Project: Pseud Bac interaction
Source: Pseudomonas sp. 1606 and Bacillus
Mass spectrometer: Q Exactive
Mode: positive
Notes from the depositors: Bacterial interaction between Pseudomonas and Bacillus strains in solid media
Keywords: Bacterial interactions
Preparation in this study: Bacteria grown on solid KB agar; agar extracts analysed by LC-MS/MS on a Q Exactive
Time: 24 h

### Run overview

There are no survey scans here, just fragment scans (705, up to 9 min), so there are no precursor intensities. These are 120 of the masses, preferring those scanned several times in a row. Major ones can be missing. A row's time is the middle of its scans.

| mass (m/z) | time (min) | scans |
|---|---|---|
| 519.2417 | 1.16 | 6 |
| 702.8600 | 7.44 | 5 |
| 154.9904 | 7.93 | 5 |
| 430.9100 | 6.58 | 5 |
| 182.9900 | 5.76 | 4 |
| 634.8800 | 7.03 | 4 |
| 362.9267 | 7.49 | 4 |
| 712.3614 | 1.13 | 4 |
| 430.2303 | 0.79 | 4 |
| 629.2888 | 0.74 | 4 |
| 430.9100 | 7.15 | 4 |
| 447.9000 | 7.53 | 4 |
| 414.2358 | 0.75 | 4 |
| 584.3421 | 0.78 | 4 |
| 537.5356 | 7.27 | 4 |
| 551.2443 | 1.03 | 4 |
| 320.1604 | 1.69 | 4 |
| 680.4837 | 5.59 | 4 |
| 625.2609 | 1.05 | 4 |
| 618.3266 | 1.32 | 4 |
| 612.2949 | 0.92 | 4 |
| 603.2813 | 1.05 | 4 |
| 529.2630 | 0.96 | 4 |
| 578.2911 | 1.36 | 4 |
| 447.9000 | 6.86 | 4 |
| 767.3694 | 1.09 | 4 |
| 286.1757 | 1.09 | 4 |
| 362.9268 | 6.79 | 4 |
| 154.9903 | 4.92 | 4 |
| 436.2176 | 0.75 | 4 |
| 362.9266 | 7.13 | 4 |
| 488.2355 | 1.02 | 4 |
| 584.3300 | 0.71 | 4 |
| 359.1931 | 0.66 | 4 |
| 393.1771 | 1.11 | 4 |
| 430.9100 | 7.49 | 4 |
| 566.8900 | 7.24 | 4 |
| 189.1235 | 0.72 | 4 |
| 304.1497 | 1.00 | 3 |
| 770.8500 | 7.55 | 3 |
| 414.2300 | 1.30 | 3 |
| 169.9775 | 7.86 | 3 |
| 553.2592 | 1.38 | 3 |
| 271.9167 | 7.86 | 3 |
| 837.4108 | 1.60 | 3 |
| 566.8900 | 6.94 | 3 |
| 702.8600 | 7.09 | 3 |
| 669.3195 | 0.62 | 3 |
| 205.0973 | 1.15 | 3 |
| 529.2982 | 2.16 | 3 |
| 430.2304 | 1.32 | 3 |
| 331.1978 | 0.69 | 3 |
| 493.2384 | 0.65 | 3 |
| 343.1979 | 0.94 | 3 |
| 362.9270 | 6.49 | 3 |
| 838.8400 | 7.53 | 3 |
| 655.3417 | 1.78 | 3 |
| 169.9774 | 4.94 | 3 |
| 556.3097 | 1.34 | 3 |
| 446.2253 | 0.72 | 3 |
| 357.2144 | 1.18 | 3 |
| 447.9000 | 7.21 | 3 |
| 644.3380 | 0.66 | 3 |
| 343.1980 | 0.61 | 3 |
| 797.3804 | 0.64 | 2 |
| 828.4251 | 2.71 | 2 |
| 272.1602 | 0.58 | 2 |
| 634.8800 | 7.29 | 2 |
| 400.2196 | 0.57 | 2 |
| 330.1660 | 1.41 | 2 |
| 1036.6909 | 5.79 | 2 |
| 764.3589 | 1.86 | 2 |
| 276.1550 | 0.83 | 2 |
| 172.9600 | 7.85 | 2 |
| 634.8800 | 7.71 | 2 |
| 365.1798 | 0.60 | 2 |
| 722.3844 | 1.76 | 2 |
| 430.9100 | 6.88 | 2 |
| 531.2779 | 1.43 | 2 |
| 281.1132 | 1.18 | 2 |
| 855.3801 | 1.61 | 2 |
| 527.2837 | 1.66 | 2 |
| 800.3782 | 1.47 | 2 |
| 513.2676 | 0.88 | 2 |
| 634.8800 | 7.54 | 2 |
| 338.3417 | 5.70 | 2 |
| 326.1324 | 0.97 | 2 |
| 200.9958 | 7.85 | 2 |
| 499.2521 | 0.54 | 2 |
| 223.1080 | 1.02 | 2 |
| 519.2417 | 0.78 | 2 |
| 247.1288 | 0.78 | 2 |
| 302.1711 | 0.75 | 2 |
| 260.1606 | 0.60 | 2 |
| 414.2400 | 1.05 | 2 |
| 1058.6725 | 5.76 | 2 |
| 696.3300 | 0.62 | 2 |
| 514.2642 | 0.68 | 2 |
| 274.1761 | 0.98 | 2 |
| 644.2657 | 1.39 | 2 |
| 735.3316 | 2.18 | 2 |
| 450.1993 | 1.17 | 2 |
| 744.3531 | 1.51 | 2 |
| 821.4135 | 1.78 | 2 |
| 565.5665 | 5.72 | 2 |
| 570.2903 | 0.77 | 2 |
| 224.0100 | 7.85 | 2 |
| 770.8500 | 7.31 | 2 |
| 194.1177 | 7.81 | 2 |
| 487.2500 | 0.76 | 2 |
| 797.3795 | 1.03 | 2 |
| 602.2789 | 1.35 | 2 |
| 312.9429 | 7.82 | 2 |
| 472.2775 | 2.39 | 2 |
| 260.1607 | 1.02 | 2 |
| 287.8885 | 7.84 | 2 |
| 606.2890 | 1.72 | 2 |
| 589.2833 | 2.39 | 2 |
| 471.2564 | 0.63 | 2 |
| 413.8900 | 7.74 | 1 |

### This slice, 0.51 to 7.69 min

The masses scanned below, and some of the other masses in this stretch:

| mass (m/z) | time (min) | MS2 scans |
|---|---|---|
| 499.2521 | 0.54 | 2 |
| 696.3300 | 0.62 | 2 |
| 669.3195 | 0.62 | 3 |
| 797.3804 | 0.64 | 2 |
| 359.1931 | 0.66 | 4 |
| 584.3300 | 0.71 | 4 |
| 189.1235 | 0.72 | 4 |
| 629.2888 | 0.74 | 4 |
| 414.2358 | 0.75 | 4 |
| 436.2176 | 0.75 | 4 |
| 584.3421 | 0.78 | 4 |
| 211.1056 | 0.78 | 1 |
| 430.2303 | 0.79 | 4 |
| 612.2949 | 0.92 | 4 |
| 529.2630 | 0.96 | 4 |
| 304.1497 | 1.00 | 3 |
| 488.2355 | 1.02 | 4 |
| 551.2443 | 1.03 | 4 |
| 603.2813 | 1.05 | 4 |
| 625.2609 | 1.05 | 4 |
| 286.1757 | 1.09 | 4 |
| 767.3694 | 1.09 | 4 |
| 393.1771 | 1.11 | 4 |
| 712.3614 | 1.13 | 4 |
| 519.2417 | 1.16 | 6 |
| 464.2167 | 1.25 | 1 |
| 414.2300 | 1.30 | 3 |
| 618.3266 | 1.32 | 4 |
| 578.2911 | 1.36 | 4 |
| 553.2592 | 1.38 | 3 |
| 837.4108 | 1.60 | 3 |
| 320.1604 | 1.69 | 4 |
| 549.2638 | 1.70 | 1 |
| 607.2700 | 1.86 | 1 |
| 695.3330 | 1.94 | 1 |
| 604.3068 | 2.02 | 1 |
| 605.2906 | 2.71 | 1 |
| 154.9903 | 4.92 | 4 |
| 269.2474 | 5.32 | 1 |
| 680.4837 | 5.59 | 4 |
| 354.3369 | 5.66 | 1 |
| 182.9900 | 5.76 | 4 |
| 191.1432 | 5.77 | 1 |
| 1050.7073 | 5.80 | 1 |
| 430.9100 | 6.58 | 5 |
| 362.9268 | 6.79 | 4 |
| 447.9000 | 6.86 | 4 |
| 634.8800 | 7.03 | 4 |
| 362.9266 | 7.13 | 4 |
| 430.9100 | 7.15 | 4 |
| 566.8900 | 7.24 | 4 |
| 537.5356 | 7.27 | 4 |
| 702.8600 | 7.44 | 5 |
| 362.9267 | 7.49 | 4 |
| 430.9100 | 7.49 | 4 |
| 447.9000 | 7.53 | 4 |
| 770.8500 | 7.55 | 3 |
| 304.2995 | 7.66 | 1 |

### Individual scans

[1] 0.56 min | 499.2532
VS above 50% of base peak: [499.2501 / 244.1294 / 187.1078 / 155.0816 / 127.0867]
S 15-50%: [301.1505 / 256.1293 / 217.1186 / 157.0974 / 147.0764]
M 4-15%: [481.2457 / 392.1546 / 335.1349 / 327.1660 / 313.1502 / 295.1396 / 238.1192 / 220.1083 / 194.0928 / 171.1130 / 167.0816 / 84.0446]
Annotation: C21H35N6O8+; most likely C21H34N6O8 as [M+H]+. No structure assigned. A better scan would help confirm this.
Fragment ions:
  499.2501: precursor
  335.1349: C15H19N4O5+ (C6H16N2O3 lost)
  327.1660: C14H23N4O5+ (C7H12N2O3 lost)
  313.1502: C13H21N4O5+ (C8H14N2O3 lost)
  301.1505: C12H21N4O5+ (C9H14N2O3 lost)
  256.1293: C11H18N3O4+
  244.1294: C10H18N3O4+
  238.1192: C11H16N3O3+
  220.1083: C11H14N3O2+
  217.1186: C9H17N2O4+
  194.0928: C9H12N3O2+
  187.1078: C8H15N2O3+
  171.1130: C8H15N2O2+
  167.0816: C8H11N2O2+
  157.0974: C7H13N2O2+
  155.0816: C7H11N2O2+
  147.0764: C5H11N2O3+
  127.0867: C6H11N2O+
  84.0446: C4H6NO+

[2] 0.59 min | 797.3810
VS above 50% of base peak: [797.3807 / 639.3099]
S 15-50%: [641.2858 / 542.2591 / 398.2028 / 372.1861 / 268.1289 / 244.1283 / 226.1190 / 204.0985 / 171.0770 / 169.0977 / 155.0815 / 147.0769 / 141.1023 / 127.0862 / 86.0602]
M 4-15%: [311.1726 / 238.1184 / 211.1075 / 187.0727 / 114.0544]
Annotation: C33H53N10O13+; most likely C33H52N10O13 as [M+H]+. No structure assigned.
Fragment ions:
  797.3807: precursor
  641.2858: C21H41N10O13+ (C12H12 lost)
  639.3099: C27H43N8O10+ (C6H10N2O3 lost)
  372.1861: C14H30NO10+
  268.1289: C12H18N3O4+
  244.1283: C8H16N6O3+•
  238.1184: C11H16N3O3+
  226.1190: C10H16N3O3+
  211.1075: C10H15N2O3+
  187.0727: C8H7N6+
  171.0770: C7H11N2O3+
  169.0977: C8H13N2O2+
  155.0815: C7H11N2O2+
  147.0769: C5H11N2O3+
  141.1023: C7H13N2O+
  127.0862: C6H11N2O+
  114.0544: C5H8NO2+
  86.0602: C4H8NO+

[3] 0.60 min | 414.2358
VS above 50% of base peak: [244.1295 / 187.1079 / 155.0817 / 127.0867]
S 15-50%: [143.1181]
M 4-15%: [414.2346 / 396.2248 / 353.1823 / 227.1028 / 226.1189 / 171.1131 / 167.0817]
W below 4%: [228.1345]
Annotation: [M+H]+ of C18H31N5O6; probably CC(N)C(=O)NC(C(=O)NCC(=O)N1CCCC1C(=O)NC(C)C(=O)O)C(C)C or a near isomer.
Fragment ions:
  414.2346: precursor
  396.2248: C18H30N5O5+ (H2O lost)
  353.1823: C16H25N4O5+ (C2H7NO lost)
  244.1295: C10H18N3O4+ (C8H14N2O2 lost)
  227.1028: C10H15N2O4+ (C8H17N3O2 lost)
  226.1189: C10H16N3O3+ (C8H16N2O3 lost)
  187.1079: C8H15N2O3+
  171.1131: C8H15N2O2+
  167.0817: C8H11N2O2+
  155.0817: C7H11N2O2+
  143.1181: C7H15N2O+
  127.0867: C6H11N2O+

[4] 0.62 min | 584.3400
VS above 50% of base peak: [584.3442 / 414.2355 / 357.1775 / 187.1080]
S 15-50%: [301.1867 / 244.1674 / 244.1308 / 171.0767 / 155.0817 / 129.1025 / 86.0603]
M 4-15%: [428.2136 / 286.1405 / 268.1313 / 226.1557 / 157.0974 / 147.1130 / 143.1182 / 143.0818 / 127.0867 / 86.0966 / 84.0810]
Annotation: Fragments with one fitting formula: 171.0767 C7H11N2O3+, 157.0974 C7H13N2O2+, 155.0817 C7H11N2O2+, 147.1130 C6H15N2O2+, 143.1182 C7H15N2O+, 143.0818 C6H11N2O2+, 129.1025 C6H13N2O+, 127.0867 C6H11N2O+, 86.0966 C5H12N+, 86.0603 C4H8NO+, 84.0810 C5H10N+. No confident formula. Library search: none.

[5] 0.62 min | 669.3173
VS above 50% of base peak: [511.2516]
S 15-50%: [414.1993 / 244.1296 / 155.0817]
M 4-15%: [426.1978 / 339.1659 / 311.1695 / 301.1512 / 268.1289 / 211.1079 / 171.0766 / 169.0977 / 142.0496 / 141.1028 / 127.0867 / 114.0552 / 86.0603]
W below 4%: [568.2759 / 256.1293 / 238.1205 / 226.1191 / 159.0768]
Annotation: Fragments with one fitting formula: 171.0766 C7H11N2O3+, 169.0977 C8H13N2O2+, 155.0817 C7H11N2O2+, 142.0496 C6H8NO3+, 141.1028 C7H13N2O+, 127.0867 C6H11N2O+, 114.0552 C5H8NO2+, 86.0603 C4H8NO+. No confident formula. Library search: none.

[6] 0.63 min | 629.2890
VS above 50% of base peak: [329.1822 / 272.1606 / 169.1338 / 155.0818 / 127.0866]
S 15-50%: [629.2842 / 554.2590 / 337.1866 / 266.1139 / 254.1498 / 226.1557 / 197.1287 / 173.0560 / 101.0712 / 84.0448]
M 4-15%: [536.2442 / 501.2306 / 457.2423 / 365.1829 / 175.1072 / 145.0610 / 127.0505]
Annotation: C25H41N8O11+; most likely C25H40N8O11 as [M+H]+. No structure assigned.
Fragment ions:
  629.2842: precursor
  536.2442: C20H36N6O11+•
  501.2306: C20H33N6O9+ (C5H8N2O2 lost)
  365.1829: C17H25N4O5+
  272.1606: C12H22N3O4+
  266.1139: C12H16N3O4+
  254.1498: C12H20N3O3+
  226.1557: C11H20N3O2+
  197.1287: C10H17N2O2+
  175.1072: C7H15N2O3+
  173.0560: C6H9N2O4+
  169.1338: C9H17N2O+
  155.0818: C7H11N2O2+
  145.0610: C5H9N2O3+
  127.0866: C6H11N2O+
  127.0505: C5H7N2O2+
  101.0712: C4H9N2O+
  84.0448: C4H6NO+
Chance of each structure for C25H40N8O11 [M+H]+:
  CC(C)C(NC(=O)C1CCCN1C(=O)CNC(=O)C(CCC(N)=O)NC(=O)C(CC(=O)O)NC(=O)CN)C(=O)NCC(=O)O (in silico) 17%
  none of these 83%

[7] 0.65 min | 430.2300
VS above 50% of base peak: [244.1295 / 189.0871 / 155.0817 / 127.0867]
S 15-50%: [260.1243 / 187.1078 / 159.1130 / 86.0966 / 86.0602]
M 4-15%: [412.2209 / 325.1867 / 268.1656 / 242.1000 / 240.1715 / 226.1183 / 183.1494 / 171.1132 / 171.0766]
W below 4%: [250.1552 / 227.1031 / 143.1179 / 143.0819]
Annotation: C18H32N5O7+; most likely C18H31N5O7 as [M+H]+. No structure assigned. Class: Polypeptides.
Fragment ions:
  412.2209: C18H30N5O6+ (H2O lost)
  325.1867: C15H25N4O4+ (C3H7NO3 lost)
  268.1656: C13H22N3O3+ (C5H10N2O4 lost)
  260.1243: C10H18N3O5+ (C8H14N2O2 lost)
  244.1295: C10H18N3O4+ (C8H14N2O3 lost)
  240.1715: C12H22N3O2+ (C6H10N2O5 lost)
  226.1183: C10H16N3O3+
  189.0871: C7H13N2O4+
  187.1078: C8H15N2O3+
  183.1494: C10H19N2O+
  171.1132: C8H15N2O2+
  171.0766: C7H11N2O3+
  159.1130: C7H15N2O2+
  155.0817: C7H11N2O2+
  127.0867: C6H11N2O+
  86.0966: C5H12N+
  86.0602: C4H8NO+
Chance of each structure for C18H31N5O7 [M+H]+:
  CC(C)CC(NC(=O)C1CCCN1C(=O)CN)C(=O)NCC(=O)NC(CO)C(=O)O 7%
  CCC(C)C(NC(=O)C1CCCN1C(=O)CN)C(=O)NCC(=O)NC(CO)C(=O)O 4%
  none of these 89%

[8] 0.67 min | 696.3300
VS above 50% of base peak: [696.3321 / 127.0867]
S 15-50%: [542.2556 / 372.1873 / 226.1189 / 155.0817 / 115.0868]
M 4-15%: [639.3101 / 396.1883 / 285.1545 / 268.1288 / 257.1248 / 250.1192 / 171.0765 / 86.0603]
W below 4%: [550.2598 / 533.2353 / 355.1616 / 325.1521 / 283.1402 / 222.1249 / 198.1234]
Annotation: C29H46N9O11+; most likely C29H45N9O11 as [M+H]+. No structure assigned.
Fragment ions:
  696.3321: precursor
  639.3101: C27H43N8O10+ (C2H3NO lost)
  285.1545: C11H25O8+
  268.1288: C12H18N3O4+
  257.1248: C10H17N4O4+
  250.1192: C12H16N3O3+
  226.1189: C10H16N3O3+
  171.0765: C7H11N2O3+
  155.0817: C7H11N2O2+
  127.0867: C6H11N2O+
  115.0868: C5H11N2O+
  86.0603: C4H8NO+
Chance of each structure for C29H45N9O11 [M+H]+:
  CC(NC(=O)CNC(=O)C(CCC(N)=O)NC(=O)C1CCCN1C(=O)CNC(=O)C1CC(O)CN1C(=O)C1CCCN1C(=O)CN)C(=O)O (in silico) 21%
  none of these 79%

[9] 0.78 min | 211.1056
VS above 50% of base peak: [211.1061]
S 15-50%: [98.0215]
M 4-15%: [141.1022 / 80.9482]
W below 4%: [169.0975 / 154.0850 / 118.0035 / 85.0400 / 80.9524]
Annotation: C8H16N2NaO3+; most likely C8H16N2O3 as [M+Na]+. No structure assigned. Class: Carboxylic acids and derivatives.
Fragment ions:
  211.1061: precursor
  169.0975: C8H13N2O2+
  141.1022: C7H13N2O+ (CH3NaO2 lost)
  98.0215: C2H5NNaO2+ (C6H11NO lost)
  85.0400: C3H5N2O+ (C5H11NaO2 lost)
Chance of each structure for C8H16N2O3 [M+Na]+:
  Gly-Leu, CC(C)CC(NC(=O)CN)C(=O)O 6%
  isoleucylglycine, CCC(C)C(N)C(=O)NCC(=O)O 4%
  none of these 90%

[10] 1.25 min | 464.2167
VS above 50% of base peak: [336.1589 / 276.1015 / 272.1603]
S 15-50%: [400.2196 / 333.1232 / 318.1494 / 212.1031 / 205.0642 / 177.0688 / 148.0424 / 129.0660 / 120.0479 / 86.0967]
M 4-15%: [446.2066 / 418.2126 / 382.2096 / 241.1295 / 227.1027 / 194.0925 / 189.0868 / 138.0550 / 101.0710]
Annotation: C18H34N5O7S+; most likely C18H33N5O7S as [M+H]+. No structure assigned.
Fragment ions:
  446.2066: C18H32N5O6S+ (H2O lost)
  418.2126: C17H32N5O5S+ (CH2O2 lost)
  400.2196: C17H30N5O6+ (CH4OS lost)
  382.2096: C17H28N5O5+
  336.1589: C13H26N3O5S+ (C5H8N2O2 lost)
  333.1232: C12H21N4O5S+ (C6H13NO2 lost)
  318.1494: C13H24N3O4S+ (C5H10N2O3 lost)
  276.1015: C10H18N3O4S+ (C8H16N2O3 lost)
  272.1603: C12H22N3O4+ (C6H12N2O3S lost)
  241.1295: C10H17N4O3+
  227.1027: C10H15N2O4+
  212.1031: C9H14N3O3+
  194.0925: C9H12N3O2+
  189.0868: C7H13N2O4+
  177.0688: C6H13N2O2S+
  148.0424: C5H10NO2S+
  138.0550: C7H8NO2+
  129.0660: C5H9N2O2+
  120.0479: C4H10NOS+
  101.0710: C4H9N2O+
  86.0967: C5H12N+

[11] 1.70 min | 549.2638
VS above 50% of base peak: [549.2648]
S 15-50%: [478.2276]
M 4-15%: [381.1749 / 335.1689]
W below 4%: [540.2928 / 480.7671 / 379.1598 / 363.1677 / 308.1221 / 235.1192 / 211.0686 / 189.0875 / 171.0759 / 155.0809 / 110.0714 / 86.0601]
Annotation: C23H38N6NaO8+; most likely C23H38N6O8 as [M+Na]+. No structure assigned. This ion alone may not settle the call.
Fragment ions:
  549.2648: precursor
  478.2276: C20H33N5NaO7+ (C3H5NO lost)
  381.1749: C15H26N4NaO6+ (C8H12N2O2 lost)
  379.1598: C15H24N4NaO6+ (C8H14N2O2 lost)
  308.1221: C12H19N3NaO5+
  235.1192: C11H15N4O2+
  110.0714: C5H8N3+

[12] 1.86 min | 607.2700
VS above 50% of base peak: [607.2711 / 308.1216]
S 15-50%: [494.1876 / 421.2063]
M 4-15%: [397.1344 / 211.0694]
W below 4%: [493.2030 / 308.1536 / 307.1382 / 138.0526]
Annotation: C25H40N6NaO10+; most likely C25H40N6O10 as [M+Na]+. No structure assigned.
Fragment ions:
  607.2711: precursor
  211.0694: C7H12N2NaO4+

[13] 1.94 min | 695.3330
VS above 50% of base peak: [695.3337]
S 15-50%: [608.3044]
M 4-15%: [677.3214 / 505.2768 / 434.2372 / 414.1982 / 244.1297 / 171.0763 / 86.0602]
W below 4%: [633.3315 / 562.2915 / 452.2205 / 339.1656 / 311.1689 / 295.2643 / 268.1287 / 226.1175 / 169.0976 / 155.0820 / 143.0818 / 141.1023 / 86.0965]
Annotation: Ion C39H46F3N2O6+; neutral C39H45F3N2O6, RDBE 17; structure open.
Fragment ions:
  695.3337: precursor
  677.3214: C39H44F3N2O5+ (H2O lost)
  295.2643: C19H35O2+
  171.0763: C7H11N2O3+
  143.0818: C6H11N2O2+
  141.1023: C7H13N2O+
  86.0965: C5H12N+
  86.0602: C4H8NO+

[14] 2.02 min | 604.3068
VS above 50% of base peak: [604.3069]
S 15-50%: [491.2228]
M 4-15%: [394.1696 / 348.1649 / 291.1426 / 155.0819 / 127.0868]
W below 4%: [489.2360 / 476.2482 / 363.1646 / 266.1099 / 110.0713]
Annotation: C26H43N7NaO8+; most likely C26H43N7O8 as [M+Na]+. No structure assigned. Class: Polypeptides.
Fragment ions:
  604.3069: precursor
  491.2228: C20H32N6NaO7+ (C6H11NO lost)
  363.1646: C15H24N4NaO5+
  155.0819: C7H11N2O2+
  127.0868: C6H11N2O+
  110.0713: C5H8N3+

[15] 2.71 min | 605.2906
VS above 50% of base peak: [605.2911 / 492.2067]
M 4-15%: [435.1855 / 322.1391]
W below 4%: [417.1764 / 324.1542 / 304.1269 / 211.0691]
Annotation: C26H42N6NaO9+; most likely C26H42N6O9 as [M+Na]+. No structure assigned. Class: Polypeptides.
Fragment ions:
  605.2911: precursor
  492.2067: C20H31N5NaO8+ (C6H11NO lost)
  211.0691: C7H12N2NaO4+

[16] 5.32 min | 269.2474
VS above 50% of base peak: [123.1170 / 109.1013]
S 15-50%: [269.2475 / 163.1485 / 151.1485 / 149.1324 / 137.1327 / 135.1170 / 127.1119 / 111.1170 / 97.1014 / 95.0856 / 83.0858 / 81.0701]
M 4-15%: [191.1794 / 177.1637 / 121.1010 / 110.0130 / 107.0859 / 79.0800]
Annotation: C17H33O2+; most likely C17H32O2 as [M+H]+. No structure assigned.
Fragment ions:
  269.2475: precursor
  191.1794: C14H23+
  151.1485: C11H19+ (C6H14O2 lost)
  137.1327: C10H17+ (C7H16O2 lost)
  135.1170: C10H15+
  127.1119: C8H15O+ (C9H18O lost)
  123.1170: C9H15+ (C8H18O2 lost)
  121.1010: C9H13+
  111.1170: C8H15+ (C9H18O2 lost)
  109.1013: C8H13+ (C9H20O2 lost)
  107.0859: C8H11+
  97.1014: C7H13+ (C10H20O2 lost)
  95.0856: C7H11+ (C10H22O2 lost)
  83.0858: C6H11+ (C11H22O2 lost)
  81.0701: C6H9+ (C11H24O2 lost)
Chance of each structure for C17H32O2 [M+H]+:
  CC(O)CC1C(C)(O)CCC2C(C)(C)CCCC21C 16%
  none of these 84%

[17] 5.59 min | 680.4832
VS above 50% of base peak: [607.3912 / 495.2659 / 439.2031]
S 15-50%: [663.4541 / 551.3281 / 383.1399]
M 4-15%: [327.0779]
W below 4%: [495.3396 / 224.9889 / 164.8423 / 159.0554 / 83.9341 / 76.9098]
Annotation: Tris(2,4-di-tert-butylphenyl)phosphate, CC(C)(C)c1ccc(OP(=O)(Oc2ccc(C(C)(C)C)cc2C(C)(C)C)Oc2ccc(C(C)(C)C)cc2C(C)(C)C)c(C(C)(C)C)c1 or a close isomer (C42H63O4P, [M+NH4]+). Class: Organic phosphoric acids and derivatives.
Fragment ions:
  663.4541: C42H64O4P+ (NH3 lost)
  607.3912: C38H56O4P+ (C4H11N lost)
  551.3281: C34H48O4P+ (C8H19N lost)
  495.2659: C30H40O4P+ (C12H27N lost)
  439.2031: C26H32O4P+
  383.1399: C22H24O4P+
  327.0779: C18H16O4P+
Chance of each structure for C42H63O4P [M+NH4]+:
  Tris(2,4-di-tert-butylphenyl)phosphate, CC(C)(C)c1ccc(OP(=O)(Oc2ccc(C(C)(C)C)cc2C(C)(C)C)Oc2ccc(C(C)(C)C)cc2C(C)(C)C)c(C(C)(C)C)c1 42%
  none of these 58%

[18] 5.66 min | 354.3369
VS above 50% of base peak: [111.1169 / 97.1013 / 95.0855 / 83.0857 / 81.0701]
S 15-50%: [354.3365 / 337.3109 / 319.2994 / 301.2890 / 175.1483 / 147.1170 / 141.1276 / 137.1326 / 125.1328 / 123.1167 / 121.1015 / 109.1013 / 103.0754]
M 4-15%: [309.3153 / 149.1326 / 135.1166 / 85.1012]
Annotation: The ion is C22H44NO2+.
Fragment ions:
  354.3365: precursor
  337.3109: C22H41O2+ (NH3 lost)
  319.2994: C22H39O+ (H2O + NH3 lost)
  309.3153: C21H41O+ (CH3NO lost)
  301.2890: C22H37+ (2 H2O + NH3 lost)
  175.1483: C13H19+
  149.1326: C11H17+
  147.1170: C11H15+
  141.1276: C9H17O+
  137.1326: C10H17+
  135.1166: C10H15+
  125.1328: C9H17+
  123.1167: C9H15+
  121.1015: C9H13+
  111.1169: C8H15+
  109.1013: C8H13+
  103.0754: C5H11O2+
  97.1013: C7H13+
  95.0855: C7H11+
  85.1012: C6H13+
  83.0857: C6H11+
  81.0701: C6H9+

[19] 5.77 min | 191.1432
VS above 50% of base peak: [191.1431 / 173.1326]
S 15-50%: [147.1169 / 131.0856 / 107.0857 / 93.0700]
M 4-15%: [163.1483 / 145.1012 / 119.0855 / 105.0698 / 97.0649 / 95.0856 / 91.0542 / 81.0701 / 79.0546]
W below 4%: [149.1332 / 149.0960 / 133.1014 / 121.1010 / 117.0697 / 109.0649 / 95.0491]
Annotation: The ion is C13H19O+.
Fragment ions:
  191.1431: precursor
  173.1326: C13H17+ (H2O lost)
  163.1483: C12H19+ (CO lost)
  147.1169: C11H15+ (C2H4O lost)
  145.1012: C11H13+ (C2H6O lost)
  131.0856: C10H11+ (C3H8O lost)
  119.0855: C9H11+ (C4H8O lost)
  107.0857: C8H11+ (C5H8O lost)
  105.0698: C8H9+ (C5H10O lost)
  97.0649: C6H9O+ (C7H10 lost)
  95.0856: C7H11+ (C6H8O lost)
  93.0700: C7H9+ (C6H10O lost)
  91.0542: C7H7+ (C6H12O lost)
  81.0701: C6H9+ (C7H10O lost)
  79.0546: C6H7+ (C7H12O lost)

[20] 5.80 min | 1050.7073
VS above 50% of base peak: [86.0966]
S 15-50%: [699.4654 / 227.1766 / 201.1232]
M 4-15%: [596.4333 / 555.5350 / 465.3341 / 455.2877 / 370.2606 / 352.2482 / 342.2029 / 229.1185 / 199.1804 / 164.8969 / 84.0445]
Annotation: C54H96N7O13+; most likely C54H95N7O13 as [M+H]+. No structure assigned. Class: Peptidomimetics.
Fragment ions:
  455.2877: C22H39N4O6+
  352.2482: C20H34NO4+
  229.1185: C10H17N2O4+
  201.1232: C9H17N2O3+
  199.1804: C11H23N2O+
  86.0966: C5H12N+
  84.0445: C4H6NO+
Chance of each structure for C54H95N7O13 [M+H]+:
  CC(C)CCCCCCCCCC1CC(=O)NC(CCC(=O)O)C(=O)NC(CC(C)C)C(=O)NC(CC(C)C)C(=O)NC(CC(C)C)C(=O)NC(CC(=O)O)C(=O)NC(CC(C)C)C(=O)NC(CC(C)C)C(=O)O1 (in silico) 19%
  [Ile4,7]Surfactin, CCCCCCCCCCCCC1CC(=O)NC(CCC(=O)O)C(=O)NC(CC(C)C)C(=O)NC(CC(C)C)C(=O)NC(C(C)CC)C(=O)NC(CC(=O)O)C(=O)NC(CC(C)C)C(=O)NC(C(C)CC)C(=O)O1 3%
  none of these 78%

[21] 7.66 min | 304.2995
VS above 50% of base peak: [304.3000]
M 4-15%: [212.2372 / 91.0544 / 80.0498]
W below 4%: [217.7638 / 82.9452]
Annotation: The ion is C21H38N+. Class: Benzene and substituted derivatives.
Fragment ions:
  304.3000: precursor
  212.2372: C14H30N+ (C7H8 lost)
  91.0544: C7H7+
  80.0498: C5H6N+

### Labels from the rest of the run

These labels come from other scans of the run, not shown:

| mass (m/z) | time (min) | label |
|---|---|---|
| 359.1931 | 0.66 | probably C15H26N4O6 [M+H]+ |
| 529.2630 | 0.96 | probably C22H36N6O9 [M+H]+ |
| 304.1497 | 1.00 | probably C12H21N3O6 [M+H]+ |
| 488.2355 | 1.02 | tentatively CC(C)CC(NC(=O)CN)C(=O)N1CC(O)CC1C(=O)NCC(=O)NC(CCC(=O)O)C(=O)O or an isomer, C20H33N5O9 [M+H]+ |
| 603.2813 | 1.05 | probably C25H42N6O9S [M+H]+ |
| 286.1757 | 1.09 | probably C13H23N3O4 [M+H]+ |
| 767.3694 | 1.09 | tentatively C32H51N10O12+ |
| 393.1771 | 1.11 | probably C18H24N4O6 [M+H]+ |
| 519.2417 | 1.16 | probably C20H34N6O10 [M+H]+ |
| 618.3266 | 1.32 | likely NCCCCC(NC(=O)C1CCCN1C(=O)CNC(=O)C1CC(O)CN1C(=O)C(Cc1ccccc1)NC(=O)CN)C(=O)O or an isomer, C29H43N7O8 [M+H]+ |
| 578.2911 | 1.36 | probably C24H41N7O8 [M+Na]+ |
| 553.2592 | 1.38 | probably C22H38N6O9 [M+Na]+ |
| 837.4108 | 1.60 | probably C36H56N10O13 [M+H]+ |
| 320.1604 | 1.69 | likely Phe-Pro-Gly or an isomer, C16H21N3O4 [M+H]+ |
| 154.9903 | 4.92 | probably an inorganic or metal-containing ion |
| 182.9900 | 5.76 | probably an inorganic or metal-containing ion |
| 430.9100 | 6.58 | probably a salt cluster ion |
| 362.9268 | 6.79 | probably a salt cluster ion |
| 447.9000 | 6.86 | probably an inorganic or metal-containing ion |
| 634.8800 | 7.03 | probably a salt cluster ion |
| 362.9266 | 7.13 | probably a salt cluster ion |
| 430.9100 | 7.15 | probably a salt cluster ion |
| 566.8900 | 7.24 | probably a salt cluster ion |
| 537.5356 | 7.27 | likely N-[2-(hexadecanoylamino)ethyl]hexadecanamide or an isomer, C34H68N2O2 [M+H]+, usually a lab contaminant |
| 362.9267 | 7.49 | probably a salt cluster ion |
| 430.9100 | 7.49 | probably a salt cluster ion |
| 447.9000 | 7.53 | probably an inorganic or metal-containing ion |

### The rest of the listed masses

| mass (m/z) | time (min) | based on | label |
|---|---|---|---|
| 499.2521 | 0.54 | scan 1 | probably C21H34N6O8 [M+H]+ |
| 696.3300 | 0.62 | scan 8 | probably C29H45N9O11 [M+H]+ |
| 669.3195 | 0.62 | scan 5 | unknown |
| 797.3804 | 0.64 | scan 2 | probably C33H52N10O13 [M+H]+ |
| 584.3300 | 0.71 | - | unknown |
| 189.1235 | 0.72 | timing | probably [M+H]+ of the molecule that gives 211.1056 (C8H16N2O3) |
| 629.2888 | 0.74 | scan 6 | probably C25H40N8O11 [M+H]+ |
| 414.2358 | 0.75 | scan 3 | likely CC(N)C(=O)NC(C(=O)NCC(=O)N1CCCC1C(=O)NC(C)C(=O)O)C(C)C or an isomer, C18H31N5O6 [M+H]+ |
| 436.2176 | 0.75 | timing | probably [M+Na]+ of the molecule that gives 414.2358 (C18H31N5O6) |
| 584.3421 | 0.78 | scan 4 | unknown |
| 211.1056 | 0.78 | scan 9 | probably C8H16N2O3 [M+Na]+ |
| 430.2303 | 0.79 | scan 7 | probably C18H31N5O7 [M+H]+ |
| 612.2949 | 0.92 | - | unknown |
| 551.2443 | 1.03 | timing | probably [M+Na]+ of the molecule that gives 529.2630 (C22H36N6O9) |
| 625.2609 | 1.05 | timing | probably [M+Na]+ of the molecule that gives 603.2813 (C25H42N6O9S) |
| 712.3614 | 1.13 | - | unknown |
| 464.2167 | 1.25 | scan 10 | probably C18H33N5O7S [M+H]+ |
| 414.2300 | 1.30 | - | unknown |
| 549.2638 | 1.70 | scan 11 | probably C23H38N6O8 [M+Na]+ |
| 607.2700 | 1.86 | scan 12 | probably C25H40N6O10 [M+Na]+ |
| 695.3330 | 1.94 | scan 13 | C39H46F3N2O6+ |
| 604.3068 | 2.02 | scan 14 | probably C26H43N7O8 [M+Na]+ |
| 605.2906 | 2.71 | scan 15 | probably C26H42N6O9 [M+Na]+ |
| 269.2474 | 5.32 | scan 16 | probably C17H32O2 [M+H]+ |
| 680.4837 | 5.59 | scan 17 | Tris(2,4-di-tert-butylphenyl)phosphate or an isomer, C42H63O4P [M+NH4]+, usually a lab contaminant |
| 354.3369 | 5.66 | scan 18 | C22H44NO2+ |
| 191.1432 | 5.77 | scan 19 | C13H19O+ |
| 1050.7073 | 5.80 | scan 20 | probably C54H95N7O13 [M+H]+ |
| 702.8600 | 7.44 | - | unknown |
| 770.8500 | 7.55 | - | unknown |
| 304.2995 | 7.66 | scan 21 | C21H38N+ |

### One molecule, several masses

- At 0.75 min, 2 masses probably come from one molecule, likely CC(N)C(=O)NC(C(=O)NCC(=O)N1CCCC1C(=O)NC(C)C(=O)O)C(C)C or an isomer (C18H31N5O6): 414.2358 [M+H]+ and 436.2176 [M+Na]+.
- At 0.78 min, 2 masses probably come from one molecule, C8H16N2O3: 211.1056 [M+Na]+ and 189.1235 [M+H]+.
- At 0.96 min, 2 masses probably come from one molecule, C22H36N6O9: 529.2630 [M+H]+ and 551.2443 [M+Na]+.
- At 1.05 min, 2 masses probably come from one molecule, C25H42N6O9S: 603.2813 [M+H]+ and 625.2609 [M+Na]+.